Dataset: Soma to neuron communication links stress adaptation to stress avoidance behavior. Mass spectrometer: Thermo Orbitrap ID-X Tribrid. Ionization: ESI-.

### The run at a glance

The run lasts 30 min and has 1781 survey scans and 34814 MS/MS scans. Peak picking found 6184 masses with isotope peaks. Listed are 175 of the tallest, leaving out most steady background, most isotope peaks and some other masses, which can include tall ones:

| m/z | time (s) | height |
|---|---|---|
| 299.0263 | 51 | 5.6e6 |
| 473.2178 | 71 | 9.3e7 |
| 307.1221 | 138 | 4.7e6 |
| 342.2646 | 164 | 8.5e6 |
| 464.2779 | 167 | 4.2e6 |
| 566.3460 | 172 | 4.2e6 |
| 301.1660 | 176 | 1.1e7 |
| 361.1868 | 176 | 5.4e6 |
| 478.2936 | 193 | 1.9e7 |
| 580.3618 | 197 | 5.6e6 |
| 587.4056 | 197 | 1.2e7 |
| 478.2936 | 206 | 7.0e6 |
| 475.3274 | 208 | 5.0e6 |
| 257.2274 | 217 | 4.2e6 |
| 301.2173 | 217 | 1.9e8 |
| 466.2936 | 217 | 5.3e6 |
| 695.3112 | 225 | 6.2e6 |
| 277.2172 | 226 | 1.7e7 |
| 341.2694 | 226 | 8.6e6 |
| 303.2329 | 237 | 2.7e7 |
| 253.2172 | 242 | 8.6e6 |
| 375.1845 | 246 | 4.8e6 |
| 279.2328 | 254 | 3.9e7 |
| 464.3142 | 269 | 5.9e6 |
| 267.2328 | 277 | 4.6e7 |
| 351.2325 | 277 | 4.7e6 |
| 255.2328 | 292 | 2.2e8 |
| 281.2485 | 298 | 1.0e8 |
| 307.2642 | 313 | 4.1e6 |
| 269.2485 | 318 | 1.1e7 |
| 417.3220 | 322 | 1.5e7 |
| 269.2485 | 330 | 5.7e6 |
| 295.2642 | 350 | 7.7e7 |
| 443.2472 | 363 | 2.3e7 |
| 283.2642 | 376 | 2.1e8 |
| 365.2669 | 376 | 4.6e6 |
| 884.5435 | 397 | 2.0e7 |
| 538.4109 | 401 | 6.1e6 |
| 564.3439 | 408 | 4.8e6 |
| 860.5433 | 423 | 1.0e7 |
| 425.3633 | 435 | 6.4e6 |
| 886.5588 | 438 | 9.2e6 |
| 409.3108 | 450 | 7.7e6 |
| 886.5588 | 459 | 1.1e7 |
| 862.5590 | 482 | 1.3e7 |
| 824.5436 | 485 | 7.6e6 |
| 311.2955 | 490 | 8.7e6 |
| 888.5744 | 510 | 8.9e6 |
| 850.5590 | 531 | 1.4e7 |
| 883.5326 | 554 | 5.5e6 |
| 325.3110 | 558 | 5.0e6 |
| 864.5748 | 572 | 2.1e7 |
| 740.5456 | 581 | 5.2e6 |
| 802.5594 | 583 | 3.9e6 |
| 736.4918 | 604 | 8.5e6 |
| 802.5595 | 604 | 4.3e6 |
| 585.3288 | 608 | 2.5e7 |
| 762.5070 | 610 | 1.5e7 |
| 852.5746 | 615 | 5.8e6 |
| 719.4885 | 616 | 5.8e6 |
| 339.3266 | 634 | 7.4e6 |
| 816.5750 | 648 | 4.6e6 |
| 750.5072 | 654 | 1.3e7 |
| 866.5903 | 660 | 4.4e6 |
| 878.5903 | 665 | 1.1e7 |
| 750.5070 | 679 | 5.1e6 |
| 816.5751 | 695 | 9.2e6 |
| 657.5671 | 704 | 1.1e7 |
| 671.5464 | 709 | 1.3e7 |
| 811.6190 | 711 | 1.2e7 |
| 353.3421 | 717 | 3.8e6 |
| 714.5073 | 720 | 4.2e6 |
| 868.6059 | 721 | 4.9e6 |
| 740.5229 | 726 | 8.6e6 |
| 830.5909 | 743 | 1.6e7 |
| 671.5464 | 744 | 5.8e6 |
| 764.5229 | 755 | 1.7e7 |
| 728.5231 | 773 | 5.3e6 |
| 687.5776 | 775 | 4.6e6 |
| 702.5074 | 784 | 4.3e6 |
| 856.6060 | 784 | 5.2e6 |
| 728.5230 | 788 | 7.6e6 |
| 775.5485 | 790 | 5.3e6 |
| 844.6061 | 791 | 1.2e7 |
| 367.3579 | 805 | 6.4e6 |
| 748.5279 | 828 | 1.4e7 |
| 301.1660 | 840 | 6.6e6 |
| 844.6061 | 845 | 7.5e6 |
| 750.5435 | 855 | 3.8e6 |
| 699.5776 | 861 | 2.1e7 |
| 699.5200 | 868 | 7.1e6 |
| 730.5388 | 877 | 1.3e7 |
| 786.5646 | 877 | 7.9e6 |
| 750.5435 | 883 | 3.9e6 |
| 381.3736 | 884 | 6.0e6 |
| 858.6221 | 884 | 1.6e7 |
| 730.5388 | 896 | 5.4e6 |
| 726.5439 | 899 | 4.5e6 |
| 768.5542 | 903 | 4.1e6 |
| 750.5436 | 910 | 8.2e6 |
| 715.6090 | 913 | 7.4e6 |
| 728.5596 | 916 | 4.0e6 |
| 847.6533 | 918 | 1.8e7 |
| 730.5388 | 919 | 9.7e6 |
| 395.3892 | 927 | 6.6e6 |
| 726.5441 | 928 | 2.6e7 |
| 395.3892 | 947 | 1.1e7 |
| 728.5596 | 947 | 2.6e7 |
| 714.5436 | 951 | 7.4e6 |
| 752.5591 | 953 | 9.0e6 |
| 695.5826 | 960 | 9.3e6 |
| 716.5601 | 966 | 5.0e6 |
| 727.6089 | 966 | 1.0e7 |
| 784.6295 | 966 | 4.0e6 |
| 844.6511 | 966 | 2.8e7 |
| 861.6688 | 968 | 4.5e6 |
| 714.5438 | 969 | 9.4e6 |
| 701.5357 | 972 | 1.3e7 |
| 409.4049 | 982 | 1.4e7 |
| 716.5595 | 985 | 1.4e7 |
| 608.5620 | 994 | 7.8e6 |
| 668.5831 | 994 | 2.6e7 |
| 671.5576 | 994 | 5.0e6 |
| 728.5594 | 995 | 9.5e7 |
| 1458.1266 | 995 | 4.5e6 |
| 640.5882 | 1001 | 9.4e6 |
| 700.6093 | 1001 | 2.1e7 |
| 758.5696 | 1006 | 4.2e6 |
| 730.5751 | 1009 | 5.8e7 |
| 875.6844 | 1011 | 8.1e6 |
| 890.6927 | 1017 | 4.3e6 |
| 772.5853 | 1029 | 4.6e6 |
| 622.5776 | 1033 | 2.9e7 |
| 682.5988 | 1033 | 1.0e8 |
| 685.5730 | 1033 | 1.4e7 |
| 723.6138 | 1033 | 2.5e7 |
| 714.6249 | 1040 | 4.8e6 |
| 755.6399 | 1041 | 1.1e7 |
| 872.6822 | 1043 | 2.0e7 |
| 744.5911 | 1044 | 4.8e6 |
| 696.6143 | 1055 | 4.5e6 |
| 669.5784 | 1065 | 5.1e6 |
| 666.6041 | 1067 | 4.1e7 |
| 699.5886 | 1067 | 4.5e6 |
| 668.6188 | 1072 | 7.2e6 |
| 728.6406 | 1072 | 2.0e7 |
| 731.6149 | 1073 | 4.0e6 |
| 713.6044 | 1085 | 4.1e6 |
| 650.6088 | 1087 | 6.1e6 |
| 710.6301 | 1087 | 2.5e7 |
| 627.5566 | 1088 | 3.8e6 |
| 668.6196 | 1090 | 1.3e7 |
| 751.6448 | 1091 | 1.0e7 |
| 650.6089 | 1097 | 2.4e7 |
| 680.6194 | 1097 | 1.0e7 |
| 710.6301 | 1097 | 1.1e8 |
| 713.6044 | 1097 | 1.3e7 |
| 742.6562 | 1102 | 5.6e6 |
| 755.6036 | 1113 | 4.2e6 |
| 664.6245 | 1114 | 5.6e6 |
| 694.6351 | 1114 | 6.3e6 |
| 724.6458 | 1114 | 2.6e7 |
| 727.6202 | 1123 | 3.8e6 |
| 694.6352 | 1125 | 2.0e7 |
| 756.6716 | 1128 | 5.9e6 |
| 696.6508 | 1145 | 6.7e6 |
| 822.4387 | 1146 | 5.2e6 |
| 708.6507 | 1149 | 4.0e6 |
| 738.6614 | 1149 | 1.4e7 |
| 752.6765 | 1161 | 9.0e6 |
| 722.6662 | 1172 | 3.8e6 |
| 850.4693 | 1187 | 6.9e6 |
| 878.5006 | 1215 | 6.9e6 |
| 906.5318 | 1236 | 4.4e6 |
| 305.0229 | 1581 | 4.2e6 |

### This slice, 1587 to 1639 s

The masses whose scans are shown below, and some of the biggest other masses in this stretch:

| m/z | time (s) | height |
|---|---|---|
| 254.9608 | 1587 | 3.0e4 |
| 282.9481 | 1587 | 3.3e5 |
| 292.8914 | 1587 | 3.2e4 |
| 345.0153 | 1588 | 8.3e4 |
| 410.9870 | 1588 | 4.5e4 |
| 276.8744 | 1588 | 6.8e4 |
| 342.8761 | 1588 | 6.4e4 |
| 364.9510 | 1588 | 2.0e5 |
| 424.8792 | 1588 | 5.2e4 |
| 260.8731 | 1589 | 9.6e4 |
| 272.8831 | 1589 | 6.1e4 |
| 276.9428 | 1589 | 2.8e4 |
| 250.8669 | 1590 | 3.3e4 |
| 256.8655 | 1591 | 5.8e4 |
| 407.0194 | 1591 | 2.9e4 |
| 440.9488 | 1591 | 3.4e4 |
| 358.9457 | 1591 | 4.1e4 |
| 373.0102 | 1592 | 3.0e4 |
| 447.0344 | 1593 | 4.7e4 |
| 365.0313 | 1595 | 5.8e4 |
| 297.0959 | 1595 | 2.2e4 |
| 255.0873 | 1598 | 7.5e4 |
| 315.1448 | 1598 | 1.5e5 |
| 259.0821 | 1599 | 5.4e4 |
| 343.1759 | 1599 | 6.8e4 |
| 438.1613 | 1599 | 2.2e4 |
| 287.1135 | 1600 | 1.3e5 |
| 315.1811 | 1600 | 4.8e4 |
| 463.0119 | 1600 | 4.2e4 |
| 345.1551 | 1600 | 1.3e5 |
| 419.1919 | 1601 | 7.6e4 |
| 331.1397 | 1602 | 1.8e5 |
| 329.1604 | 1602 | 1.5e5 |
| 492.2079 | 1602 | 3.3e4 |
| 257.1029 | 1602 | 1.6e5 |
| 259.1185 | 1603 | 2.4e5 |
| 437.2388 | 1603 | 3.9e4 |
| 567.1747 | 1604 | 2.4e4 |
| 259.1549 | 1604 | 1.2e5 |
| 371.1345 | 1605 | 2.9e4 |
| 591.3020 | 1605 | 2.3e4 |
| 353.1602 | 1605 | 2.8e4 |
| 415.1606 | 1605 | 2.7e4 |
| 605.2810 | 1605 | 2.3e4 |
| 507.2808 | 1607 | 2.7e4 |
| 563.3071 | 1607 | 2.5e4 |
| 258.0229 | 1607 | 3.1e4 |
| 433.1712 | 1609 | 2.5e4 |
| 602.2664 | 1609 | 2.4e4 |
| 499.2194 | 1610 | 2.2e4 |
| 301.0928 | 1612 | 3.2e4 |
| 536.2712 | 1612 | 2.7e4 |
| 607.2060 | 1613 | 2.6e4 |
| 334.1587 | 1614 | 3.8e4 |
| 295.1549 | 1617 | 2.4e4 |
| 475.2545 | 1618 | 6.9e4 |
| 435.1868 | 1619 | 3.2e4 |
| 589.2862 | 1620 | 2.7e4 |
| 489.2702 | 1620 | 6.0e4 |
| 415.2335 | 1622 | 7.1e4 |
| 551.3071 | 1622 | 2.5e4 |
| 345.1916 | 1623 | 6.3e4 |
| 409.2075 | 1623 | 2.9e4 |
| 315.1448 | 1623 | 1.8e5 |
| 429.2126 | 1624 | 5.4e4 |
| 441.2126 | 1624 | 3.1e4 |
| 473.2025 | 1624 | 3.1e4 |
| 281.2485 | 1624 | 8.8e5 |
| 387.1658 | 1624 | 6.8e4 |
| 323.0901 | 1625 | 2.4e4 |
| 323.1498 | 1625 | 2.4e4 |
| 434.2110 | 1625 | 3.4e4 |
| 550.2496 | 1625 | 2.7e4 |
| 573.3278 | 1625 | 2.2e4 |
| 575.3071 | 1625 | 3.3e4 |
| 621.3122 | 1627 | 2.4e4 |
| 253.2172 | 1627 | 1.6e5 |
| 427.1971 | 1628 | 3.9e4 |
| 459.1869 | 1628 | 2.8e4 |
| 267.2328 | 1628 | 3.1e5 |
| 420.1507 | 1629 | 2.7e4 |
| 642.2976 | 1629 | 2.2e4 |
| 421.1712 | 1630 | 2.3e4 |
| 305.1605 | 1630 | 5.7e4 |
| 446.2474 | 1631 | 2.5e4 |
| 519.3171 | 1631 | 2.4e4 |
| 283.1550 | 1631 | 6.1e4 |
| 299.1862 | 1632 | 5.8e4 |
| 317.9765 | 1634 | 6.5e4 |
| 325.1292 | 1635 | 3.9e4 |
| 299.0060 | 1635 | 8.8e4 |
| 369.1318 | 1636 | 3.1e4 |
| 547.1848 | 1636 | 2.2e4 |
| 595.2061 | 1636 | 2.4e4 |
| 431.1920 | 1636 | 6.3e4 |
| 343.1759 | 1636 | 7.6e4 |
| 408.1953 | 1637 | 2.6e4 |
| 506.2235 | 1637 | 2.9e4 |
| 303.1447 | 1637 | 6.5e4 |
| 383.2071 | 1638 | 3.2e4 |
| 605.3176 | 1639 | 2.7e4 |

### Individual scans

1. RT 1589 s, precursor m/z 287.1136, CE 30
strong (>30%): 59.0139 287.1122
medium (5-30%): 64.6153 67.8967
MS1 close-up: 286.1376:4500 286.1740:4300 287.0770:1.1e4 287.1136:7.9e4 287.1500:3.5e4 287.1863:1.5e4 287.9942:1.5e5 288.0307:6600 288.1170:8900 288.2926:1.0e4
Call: Ion formula C13H19O7-; adduct and structure open. This scan alone may not settle the call. Confidence 0.94.
Peaks: 287.1122 = C13H19O7- (precursor); 59.0139 = C2H3O2-

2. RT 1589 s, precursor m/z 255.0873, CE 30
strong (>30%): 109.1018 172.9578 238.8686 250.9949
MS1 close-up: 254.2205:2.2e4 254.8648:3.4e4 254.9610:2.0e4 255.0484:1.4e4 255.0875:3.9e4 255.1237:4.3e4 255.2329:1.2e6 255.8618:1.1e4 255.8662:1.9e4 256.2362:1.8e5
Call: Ion formula probably C12H15O6-. This scan alone may not settle the call. The spectrum may be mixed.

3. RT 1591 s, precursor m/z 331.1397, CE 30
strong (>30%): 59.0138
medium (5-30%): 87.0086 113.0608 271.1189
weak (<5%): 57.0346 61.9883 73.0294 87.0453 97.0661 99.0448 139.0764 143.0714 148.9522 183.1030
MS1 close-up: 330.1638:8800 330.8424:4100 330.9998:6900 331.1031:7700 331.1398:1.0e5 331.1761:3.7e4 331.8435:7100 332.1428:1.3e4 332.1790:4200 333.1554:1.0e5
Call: Ion formula C15H23O8-; adduct and structure open. Confidence 1.00.
Peaks: 271.1189 = C13H19O6- (loss of C2H4O2); 113.0608 = C6H9O2-; 99.0448 = C5H7O2-; 87.0086 = C3H3O3-; 59.0138 = C2H3O2-

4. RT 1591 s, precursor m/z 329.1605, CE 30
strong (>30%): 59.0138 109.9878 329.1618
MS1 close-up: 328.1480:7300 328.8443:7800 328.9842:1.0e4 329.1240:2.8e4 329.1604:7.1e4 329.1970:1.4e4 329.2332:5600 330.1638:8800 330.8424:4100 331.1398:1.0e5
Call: Ion formula C16H25O7-; adduct and structure open. This scan alone may not settle the call. Confidence 0.96.
Peaks: 329.1618 = C16H25O7- (precursor); 59.0138 = C2H3O2-

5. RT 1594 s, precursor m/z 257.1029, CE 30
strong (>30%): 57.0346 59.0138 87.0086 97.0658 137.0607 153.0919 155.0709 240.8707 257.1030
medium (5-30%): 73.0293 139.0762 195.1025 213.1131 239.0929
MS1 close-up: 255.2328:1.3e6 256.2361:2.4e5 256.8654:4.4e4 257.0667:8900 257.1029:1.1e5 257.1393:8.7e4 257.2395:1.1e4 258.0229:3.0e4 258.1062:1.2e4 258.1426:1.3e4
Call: Ion formula C12H17O6-; adduct and structure open. Confidence 1.00.
Peaks: 257.1030 = C12H17O6- (precursor); 239.0929 = C12H15O5- (loss of H2O); 213.1131 = C11H17O4- (loss of CO2); 195.1025 = C11H15O3- (loss of CH2O3); 155.0709 = C8H11O3-; 153.0919 = C9H13O2-; 139.0762 = C8H11O2-; 137.0607 = C8H9O2-; 97.0658 = C6H9O-; 87.0086 = C3H3O3-; 73.0293 = C3H5O2-; 59.0138 = C2H3O2-; 57.0346 = C3H5O-

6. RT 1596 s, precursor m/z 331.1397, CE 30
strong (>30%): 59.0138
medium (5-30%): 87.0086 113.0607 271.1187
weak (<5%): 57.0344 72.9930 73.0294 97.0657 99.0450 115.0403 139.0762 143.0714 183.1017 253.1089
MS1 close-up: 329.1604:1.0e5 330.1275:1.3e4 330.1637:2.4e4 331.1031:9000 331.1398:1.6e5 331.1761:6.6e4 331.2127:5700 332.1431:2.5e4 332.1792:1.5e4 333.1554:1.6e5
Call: Ion formula C15H23O8-; adduct and structure open. Confidence 1.00.
Peaks: 271.1187 = C13H19O6- (loss of C2H4O2); 143.0714 = C7H11O3-; 113.0607 = C6H9O2-; 99.0450 = C5H7O2-; 97.0657 = C6H9O-; 87.0086 = C3H3O3-; 59.0138 = C2H3O2-

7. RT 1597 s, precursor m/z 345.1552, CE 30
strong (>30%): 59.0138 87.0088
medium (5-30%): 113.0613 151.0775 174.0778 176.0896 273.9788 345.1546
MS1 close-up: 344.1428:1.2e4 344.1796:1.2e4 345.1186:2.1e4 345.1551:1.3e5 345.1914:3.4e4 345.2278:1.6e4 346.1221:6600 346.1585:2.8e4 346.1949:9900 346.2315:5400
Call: Ion formula C16H25O8-; adduct and structure open. Confidence 0.97.
Peaks: 345.1546 = C16H25O8- (precursor); 113.0613 = C6H9O2-; 87.0088 = C3H3O3-; 59.0138 = C2H3O2-

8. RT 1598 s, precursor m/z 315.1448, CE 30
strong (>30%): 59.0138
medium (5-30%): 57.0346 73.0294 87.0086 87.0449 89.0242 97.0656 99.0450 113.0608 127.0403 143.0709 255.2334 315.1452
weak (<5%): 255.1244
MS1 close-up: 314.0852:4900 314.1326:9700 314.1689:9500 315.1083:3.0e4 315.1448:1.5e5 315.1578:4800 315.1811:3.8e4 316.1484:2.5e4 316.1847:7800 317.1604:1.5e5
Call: Ion formula probably C15H23O7-. Confidence 0.69.
Peaks: 315.1452 = C15H23O7- (precursor); 255.1244 = C13H19O5- (loss of C2H4O2); 143.0709 = C7H11O3-; 127.0403 = C6H7O3-; 113.0608 = C6H9O2-; 99.0450 = C5H7O2-; 97.0656 = C6H9O-; 89.0242 = C3H5O3-; 87.0449 = C4H7O2-; 87.0086 = C3H3O3-; 73.0294 = C3H5O2-; 59.0138 = C2H3O2-; 57.0346 = C3H5O-

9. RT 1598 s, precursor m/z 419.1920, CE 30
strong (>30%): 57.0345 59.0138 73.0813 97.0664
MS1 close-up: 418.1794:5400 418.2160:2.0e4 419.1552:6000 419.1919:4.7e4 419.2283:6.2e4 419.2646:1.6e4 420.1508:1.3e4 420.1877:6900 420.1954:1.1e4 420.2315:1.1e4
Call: Ion formula C19H31O10-; adduct and structure open. Confidence 0.90.
Peaks: 97.0664 = C6H9O-; 59.0138 = C2H3O2-; 57.0345 = C3H5O-

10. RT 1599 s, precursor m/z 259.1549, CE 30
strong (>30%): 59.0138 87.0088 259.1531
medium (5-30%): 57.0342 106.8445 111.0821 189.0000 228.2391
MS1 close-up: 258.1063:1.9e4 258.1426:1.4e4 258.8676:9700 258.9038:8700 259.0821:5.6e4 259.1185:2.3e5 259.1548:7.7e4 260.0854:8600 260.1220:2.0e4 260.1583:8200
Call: Ion formula C13H23O5-; adduct and structure open. Confidence 0.99.
Peaks: 259.1531 = C13H23O5- (precursor); 111.0821 = C7H11O-; 87.0088 = C3H3O3-; 59.0138 = C2H3O2-; 57.0342 = C3H5O-

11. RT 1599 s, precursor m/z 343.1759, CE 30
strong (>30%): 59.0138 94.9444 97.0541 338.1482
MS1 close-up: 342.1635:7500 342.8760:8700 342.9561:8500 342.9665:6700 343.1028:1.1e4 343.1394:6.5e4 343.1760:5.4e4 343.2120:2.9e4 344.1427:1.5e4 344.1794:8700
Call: Ion formula C17H27O7-; adduct and structure open. Confidence 0.91.
Peaks: 59.0138 = C2H3O2-

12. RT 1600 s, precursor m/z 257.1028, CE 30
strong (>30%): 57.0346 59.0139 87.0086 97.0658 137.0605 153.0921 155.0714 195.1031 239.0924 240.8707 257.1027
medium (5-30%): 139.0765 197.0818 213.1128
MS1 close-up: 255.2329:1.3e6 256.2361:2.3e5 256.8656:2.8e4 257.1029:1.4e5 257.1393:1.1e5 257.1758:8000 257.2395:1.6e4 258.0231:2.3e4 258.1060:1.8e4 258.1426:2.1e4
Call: Ion formula C12H17O6-; adduct and structure open. Confidence 0.99.
Peaks: 257.1027 = C12H17O6- (precursor); 239.0924 = C12H15O5- (loss of H2O); 213.1128 = C11H17O4- (loss of CO2); 197.0818 = C10H13O4- (loss of C2H4O2); 195.1031 = C11H15O3- (loss of CH2O3); 155.0714 = C8H11O3-; 153.0921 = C9H13O2-; 139.0765 = C8H11O2-; 137.0605 = C8H9O2-; 97.0658 = C6H9O-; 87.0086 = C3H3O3-; 59.0139 = C2H3O2-; 57.0346 = C3H5O-

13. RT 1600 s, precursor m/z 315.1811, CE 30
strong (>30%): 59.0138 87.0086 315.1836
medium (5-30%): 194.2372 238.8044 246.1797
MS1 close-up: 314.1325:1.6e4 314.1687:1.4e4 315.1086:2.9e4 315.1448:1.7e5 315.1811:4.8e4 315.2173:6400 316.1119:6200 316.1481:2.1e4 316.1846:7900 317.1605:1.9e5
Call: Ion formula C16H27O6-; adduct and structure open. Confidence 0.91.
Peaks: 315.1836 = C16H27O6- (precursor); 87.0086 = C3H3O3-; 59.0138 = C2H3O2-

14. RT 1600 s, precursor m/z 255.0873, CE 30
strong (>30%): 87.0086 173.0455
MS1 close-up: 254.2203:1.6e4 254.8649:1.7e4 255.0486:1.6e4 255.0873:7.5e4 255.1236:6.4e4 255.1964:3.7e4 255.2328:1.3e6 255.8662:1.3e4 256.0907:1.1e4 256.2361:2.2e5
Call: Ion formula C12H15O6-; adduct and structure open. Confidence 0.97.
Peaks: 173.0455 = C7H9O5- (loss of C5H6O); 87.0086 = C3H3O3-

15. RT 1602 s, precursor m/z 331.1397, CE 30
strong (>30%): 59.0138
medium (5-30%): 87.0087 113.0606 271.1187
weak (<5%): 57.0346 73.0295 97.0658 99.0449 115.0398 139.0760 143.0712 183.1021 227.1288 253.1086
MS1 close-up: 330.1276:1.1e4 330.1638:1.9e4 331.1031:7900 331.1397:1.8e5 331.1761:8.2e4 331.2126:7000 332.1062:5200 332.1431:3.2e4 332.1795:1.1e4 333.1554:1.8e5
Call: Ion formula C15H23O8-; adduct and structure open. Confidence 1.00.
Peaks: 271.1187 = C13H19O6- (loss of C2H4O2); 143.0712 = C7H11O3-; 113.0606 = C6H9O2-; 99.0449 = C5H7O2-; 87.0087 = C3H3O3-; 59.0138 = C2H3O2-

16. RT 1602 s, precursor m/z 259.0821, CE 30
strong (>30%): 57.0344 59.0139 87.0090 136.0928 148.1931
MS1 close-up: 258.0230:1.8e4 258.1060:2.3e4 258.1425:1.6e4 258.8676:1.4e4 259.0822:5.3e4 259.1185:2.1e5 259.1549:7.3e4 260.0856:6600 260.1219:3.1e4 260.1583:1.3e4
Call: Ion formula C11H15O7-; adduct and structure open. Confidence 0.97.
Peaks: 87.0090 = C3H3O3-; 59.0139 = C2H3O2-; 57.0344 = C3H5O-
Structure candidates for C11H16O7 [M-H]-, most likely first: 0.09 CC(=O)OC1C(C)OC(O)(C(C)=O)C1(O)C(C)=O; 0.08 CC(=O)C1(O)OC(C)C(O)(C(C)=O)C1(O)C(C)=O; 0.03 CC(=O)OC1C(C)OC(O)(C(C)=O)C1OC(C)=O; 0.80 not listed

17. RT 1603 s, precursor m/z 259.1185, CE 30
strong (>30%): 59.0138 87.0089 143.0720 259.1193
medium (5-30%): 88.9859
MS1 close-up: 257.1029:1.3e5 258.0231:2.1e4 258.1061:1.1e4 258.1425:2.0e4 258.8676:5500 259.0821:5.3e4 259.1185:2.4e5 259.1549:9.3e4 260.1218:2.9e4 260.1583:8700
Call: Ion formula C12H19O6-; adduct and structure open. Confidence 0.96.
Peaks: 259.1193 = C12H19O6- (precursor); 143.0720 = C7H11O3-; 87.0089 = C3H3O3-; 59.0138 = C2H3O2-

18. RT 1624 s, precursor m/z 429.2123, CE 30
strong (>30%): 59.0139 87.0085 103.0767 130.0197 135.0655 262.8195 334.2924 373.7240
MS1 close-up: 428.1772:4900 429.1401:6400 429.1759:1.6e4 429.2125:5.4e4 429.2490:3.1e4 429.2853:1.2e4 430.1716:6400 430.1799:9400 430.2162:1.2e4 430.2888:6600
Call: Ion formula C21H33O9-; adduct and structure open. Another ion of the same compound would help confirm this. Confidence 0.91.
Peaks: 135.0655 = C5H11O4-; 103.0767 = C5H11O2-; 87.0085 = C3H3O3-; 59.0139 = C2H3O2-

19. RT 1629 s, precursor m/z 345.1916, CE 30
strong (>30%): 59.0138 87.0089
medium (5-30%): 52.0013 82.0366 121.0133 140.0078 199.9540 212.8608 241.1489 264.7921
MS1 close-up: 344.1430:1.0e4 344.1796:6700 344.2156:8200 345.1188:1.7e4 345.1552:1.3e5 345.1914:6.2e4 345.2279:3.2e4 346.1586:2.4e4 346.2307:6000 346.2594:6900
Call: Ion formula C17H29O7-; adduct and structure open. This scan alone may not settle the call. Confidence 0.95. The spectrum may be mixed.
Peaks: 121.0133 = C3H5O5-; 87.0089 = C3H3O3-; 59.0138 = C2H3O2-

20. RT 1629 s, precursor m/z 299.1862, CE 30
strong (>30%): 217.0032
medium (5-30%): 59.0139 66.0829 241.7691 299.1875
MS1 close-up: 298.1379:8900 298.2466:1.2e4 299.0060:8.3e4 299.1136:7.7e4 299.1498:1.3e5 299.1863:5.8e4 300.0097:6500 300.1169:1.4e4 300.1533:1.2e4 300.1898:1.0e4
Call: Ion formula probably C16H27O5-. Another ion of the same compound would help confirm this. Much of the strong signal is not assigned to this ion. The spectrum may be mixed.

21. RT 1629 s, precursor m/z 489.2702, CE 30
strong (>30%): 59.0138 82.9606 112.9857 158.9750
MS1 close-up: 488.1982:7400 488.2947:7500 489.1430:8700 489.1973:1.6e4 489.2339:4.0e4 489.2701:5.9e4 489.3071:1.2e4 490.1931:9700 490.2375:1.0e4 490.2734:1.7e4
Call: Ion formula probably C24H41O10-. This scan alone may not settle the call. Much of the strong signal is not assigned to this ion. The spectrum may be mixed.

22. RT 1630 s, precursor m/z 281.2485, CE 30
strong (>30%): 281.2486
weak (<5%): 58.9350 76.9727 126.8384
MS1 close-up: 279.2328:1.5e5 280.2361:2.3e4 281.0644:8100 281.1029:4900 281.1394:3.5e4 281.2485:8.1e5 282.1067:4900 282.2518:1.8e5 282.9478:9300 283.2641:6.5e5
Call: Ion formula probably C18H33O2-. This scan alone may not settle the call.

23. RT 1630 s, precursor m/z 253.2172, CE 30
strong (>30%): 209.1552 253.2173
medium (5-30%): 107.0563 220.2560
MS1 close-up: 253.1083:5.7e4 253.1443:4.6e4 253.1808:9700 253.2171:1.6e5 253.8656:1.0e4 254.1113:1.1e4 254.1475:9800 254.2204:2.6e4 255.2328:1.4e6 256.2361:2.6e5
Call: C16H29O2-; most likely C16H30O2 as [M-H]-. No structure assigned. Confidence 0.73.
Peaks: 253.2173 = C16H29O2- (precursor); 209.1552 = C13H21O2- (loss of C3H8)

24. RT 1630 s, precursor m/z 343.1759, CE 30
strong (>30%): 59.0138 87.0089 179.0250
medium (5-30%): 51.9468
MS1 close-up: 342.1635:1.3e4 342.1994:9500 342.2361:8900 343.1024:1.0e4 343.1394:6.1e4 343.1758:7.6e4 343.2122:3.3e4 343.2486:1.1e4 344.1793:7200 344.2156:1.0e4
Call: Ion formula probably C17H27O7-. Confidence 0.90. The spectrum may be mixed.
Peaks: 87.0089 = C3H3O3-; 59.0138 = C2H3O2-

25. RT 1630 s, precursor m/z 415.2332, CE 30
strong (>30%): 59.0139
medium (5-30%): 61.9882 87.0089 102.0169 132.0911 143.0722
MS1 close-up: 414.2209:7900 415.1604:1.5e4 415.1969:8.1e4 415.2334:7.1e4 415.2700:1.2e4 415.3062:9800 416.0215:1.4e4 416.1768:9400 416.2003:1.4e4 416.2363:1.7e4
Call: Ion formula C21H35O8-; adduct and structure open. This scan alone may not settle the call. Confidence 0.91. The spectrum may be mixed.
Peaks: 143.0722 = C7H11O3-; 87.0089 = C3H3O3-; 59.0139 = C2H3O2-

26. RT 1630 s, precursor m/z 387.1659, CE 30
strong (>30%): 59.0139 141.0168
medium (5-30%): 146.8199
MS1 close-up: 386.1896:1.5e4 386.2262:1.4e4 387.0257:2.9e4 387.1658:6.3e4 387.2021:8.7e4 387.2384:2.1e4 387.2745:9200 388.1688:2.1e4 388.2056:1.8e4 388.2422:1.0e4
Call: Ion formula probably C18H27O9-. Confidence 0.68. The spectrum may be mixed.
Peaks: 59.0139 = C2H3O2-

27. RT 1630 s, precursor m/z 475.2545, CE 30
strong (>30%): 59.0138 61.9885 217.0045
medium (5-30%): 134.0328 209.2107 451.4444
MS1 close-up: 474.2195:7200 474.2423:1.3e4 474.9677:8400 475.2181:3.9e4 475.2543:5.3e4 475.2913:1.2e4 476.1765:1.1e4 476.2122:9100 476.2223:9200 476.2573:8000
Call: Ion formula probably C23H39O10-. Another ion of the same compound would help confirm this. Much of the strong signal is not assigned to this ion. The spectrum may be mixed.

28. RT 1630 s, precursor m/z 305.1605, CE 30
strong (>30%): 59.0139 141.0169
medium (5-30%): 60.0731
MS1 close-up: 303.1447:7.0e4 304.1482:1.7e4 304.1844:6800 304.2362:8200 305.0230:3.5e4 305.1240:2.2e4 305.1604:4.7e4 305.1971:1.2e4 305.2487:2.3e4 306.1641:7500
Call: Ion formula probably C14H25O7-. This scan alone may not settle the call. The spectrum may be mixed.

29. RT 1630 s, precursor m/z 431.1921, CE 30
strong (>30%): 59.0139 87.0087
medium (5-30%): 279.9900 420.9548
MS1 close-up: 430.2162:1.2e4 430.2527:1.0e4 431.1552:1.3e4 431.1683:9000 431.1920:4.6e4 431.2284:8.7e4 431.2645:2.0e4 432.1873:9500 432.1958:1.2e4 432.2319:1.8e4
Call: Ion formula probably C20H31O10-. Confidence 0.72. The spectrum may be mixed.
Peaks: 87.0087 = C3H3O3-; 59.0139 = C2H3O2-

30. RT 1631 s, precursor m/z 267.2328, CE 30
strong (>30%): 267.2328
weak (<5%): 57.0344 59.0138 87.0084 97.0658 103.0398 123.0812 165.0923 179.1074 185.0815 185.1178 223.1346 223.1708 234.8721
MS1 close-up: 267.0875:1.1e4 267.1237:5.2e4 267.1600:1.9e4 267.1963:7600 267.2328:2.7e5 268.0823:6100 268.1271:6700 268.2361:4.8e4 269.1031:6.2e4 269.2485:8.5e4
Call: C17H31O2-; most likely C17H32O2 as [M-H]-. No structure assigned.

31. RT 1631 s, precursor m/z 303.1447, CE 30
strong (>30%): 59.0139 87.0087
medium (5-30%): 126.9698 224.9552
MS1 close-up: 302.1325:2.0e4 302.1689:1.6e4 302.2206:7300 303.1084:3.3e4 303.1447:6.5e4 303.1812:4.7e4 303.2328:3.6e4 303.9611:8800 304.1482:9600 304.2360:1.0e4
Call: Ion formula probably C14H23O7-. Confidence 0.77. The spectrum may be mixed.
Peaks: 87.0087 = C3H3O3-; 59.0139 = C2H3O2-

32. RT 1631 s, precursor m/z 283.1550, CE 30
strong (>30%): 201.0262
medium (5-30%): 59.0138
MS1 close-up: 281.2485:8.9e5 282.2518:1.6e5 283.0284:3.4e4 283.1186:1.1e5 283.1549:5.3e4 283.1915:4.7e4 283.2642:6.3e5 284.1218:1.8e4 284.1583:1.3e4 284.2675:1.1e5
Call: Ion formula probably C15H23O5-. This scan alone may not settle the call. The spectrum may be mixed.

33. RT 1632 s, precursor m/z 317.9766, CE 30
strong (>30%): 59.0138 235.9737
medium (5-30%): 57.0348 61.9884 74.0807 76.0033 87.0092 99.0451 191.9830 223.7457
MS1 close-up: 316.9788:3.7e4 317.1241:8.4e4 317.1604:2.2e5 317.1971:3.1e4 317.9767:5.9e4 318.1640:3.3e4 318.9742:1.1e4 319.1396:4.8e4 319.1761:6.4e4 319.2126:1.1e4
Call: Reads as salt cluster ion (C6H11NO8PNaK-). This scan alone may not settle the call. Confidence 0.83. The spectrum may be mixed.

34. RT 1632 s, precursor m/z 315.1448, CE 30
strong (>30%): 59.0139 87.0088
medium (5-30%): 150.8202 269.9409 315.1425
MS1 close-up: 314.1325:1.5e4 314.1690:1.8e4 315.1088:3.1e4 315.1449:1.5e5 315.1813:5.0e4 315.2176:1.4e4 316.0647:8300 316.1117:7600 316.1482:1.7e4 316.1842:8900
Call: Ion formula C15H23O7-; adduct and structure open. This scan alone may not settle the call. Confidence 0.93.
Peaks: 315.1425 = C15H23O7- (precursor); 87.0088 = C3H3O3-; 59.0139 = C2H3O2-

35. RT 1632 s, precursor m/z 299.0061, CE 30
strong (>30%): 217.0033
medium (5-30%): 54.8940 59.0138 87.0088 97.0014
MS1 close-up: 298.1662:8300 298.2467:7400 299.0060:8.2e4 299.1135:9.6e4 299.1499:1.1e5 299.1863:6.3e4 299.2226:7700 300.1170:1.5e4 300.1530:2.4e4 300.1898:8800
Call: Unknown. The spectrum may be mixed.

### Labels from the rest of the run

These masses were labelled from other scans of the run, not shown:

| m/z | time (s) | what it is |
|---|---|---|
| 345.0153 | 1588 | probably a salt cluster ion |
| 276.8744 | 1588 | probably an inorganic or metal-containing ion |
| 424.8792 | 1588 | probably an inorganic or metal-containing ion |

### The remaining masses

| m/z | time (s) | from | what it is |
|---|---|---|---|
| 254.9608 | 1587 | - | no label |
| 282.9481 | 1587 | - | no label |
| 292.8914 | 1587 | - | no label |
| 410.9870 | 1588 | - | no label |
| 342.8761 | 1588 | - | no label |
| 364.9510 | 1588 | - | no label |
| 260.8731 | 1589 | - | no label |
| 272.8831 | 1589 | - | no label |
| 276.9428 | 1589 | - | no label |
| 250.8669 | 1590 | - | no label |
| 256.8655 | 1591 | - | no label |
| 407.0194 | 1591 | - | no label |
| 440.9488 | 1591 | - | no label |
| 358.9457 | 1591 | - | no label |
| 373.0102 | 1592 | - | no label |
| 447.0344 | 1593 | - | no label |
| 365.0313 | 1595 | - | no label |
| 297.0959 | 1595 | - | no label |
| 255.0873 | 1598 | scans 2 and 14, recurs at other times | tentatively C12H15O6- (the spectrum may be mixed) (perhaps background, or a peak's tail) |
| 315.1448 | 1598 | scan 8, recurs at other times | tentatively C15H23O7- (perhaps background, or a peak's tail) |
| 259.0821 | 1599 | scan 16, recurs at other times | C11H15O7- (perhaps background, or a peak's tail) |
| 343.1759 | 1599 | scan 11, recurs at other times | C17H27O7- (perhaps background, or a peak's tail) |
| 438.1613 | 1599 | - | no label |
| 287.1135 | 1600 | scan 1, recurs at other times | probably C13H19O7- (perhaps background, or a peak's tail) |
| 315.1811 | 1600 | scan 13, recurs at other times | C16H27O6- (perhaps background, or a peak's tail) |
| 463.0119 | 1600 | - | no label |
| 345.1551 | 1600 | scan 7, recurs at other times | C16H25O8- (perhaps background, or a peak's tail) |
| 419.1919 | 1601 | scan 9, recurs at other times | C19H31O10- (perhaps background, or a peak's tail) |
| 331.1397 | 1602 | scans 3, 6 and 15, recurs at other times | C15H23O8- (perhaps background, or a peak's tail) |
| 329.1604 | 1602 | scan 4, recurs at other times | probably C16H25O7- (perhaps background, or a peak's tail) |
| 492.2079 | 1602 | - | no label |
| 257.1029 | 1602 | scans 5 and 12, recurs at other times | C12H17O6- (perhaps background, or a peak's tail) |
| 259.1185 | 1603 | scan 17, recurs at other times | C12H19O6- (perhaps background, or a peak's tail) |
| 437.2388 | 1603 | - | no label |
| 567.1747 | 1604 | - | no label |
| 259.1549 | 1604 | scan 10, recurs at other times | C13H23O5- (perhaps background, or a peak's tail) |
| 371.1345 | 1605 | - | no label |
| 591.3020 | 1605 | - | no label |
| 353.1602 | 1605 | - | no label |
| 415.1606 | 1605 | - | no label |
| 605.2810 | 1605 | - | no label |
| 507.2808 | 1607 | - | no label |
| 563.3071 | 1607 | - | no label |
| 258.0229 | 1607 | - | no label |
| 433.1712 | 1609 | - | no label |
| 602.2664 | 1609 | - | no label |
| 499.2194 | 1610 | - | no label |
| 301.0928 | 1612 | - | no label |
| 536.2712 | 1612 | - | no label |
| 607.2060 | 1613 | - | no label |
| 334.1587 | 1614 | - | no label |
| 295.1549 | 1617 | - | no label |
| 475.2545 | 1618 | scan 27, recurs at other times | tentatively C23H39O10- (the spectrum may be mixed) (perhaps background, or a peak's tail) |
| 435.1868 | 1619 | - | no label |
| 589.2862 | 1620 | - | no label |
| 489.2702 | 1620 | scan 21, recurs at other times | tentatively C24H41O10- (the spectrum may be mixed) (perhaps background, or a peak's tail) |
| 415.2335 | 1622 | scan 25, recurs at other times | probably C21H35O8- (the spectrum may be mixed) (perhaps background, or a peak's tail) |
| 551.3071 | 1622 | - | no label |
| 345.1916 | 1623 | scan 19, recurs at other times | probably C17H29O7- (the spectrum may be mixed) (perhaps background, or a peak's tail) |
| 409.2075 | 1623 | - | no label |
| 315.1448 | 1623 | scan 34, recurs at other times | probably C15H23O7- (perhaps background, or a peak's tail) |
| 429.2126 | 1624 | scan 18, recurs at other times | probably C21H33O9- (perhaps background, or a peak's tail) |
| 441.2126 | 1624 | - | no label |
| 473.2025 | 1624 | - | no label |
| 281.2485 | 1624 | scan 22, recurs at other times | tentatively C18H33O2- (perhaps background, or a peak's tail) |
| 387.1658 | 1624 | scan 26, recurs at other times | tentatively C18H27O9- (the spectrum may be mixed) (perhaps background, or a peak's tail) |
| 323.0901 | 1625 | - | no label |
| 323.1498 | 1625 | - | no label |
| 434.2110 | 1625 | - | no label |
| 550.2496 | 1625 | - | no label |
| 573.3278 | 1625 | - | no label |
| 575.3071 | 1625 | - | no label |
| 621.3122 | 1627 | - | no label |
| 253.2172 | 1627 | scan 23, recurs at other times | probably C16H30O2 [M-H]- (perhaps background, or a peak's tail) |
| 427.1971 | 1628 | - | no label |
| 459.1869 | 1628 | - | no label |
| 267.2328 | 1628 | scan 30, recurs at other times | probably C17H32O2 [M-H]- (perhaps background, or a peak's tail) |
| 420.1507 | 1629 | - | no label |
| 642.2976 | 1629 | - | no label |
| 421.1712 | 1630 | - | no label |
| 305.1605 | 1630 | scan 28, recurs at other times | tentatively C14H25O7- (the spectrum may be mixed) (perhaps background, or a peak's tail) |
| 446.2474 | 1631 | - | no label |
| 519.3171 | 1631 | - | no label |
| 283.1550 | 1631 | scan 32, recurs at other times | tentatively C15H23O5- (the spectrum may be mixed) (perhaps background, or a peak's tail) |
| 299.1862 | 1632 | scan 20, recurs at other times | tentatively C16H27O5- (the spectrum may be mixed) (perhaps background, or a peak's tail) |
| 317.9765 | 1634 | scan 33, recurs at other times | probably a salt cluster ion (perhaps background, or a peak's tail) |
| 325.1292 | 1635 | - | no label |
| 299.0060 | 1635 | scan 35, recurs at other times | no label (perhaps background, or a peak's tail) |
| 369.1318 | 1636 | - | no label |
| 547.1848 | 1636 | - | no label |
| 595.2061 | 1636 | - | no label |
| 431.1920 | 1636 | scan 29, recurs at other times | tentatively C20H31O10- (the spectrum may be mixed) (perhaps background, or a peak's tail) |
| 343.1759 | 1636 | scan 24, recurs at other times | tentatively C17H27O7- (the spectrum may be mixed) (perhaps background, or a peak's tail) |
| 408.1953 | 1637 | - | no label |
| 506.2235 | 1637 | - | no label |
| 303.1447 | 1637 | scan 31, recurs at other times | tentatively C14H23O7- (the spectrum may be mixed) (perhaps background, or a peak's tail) |
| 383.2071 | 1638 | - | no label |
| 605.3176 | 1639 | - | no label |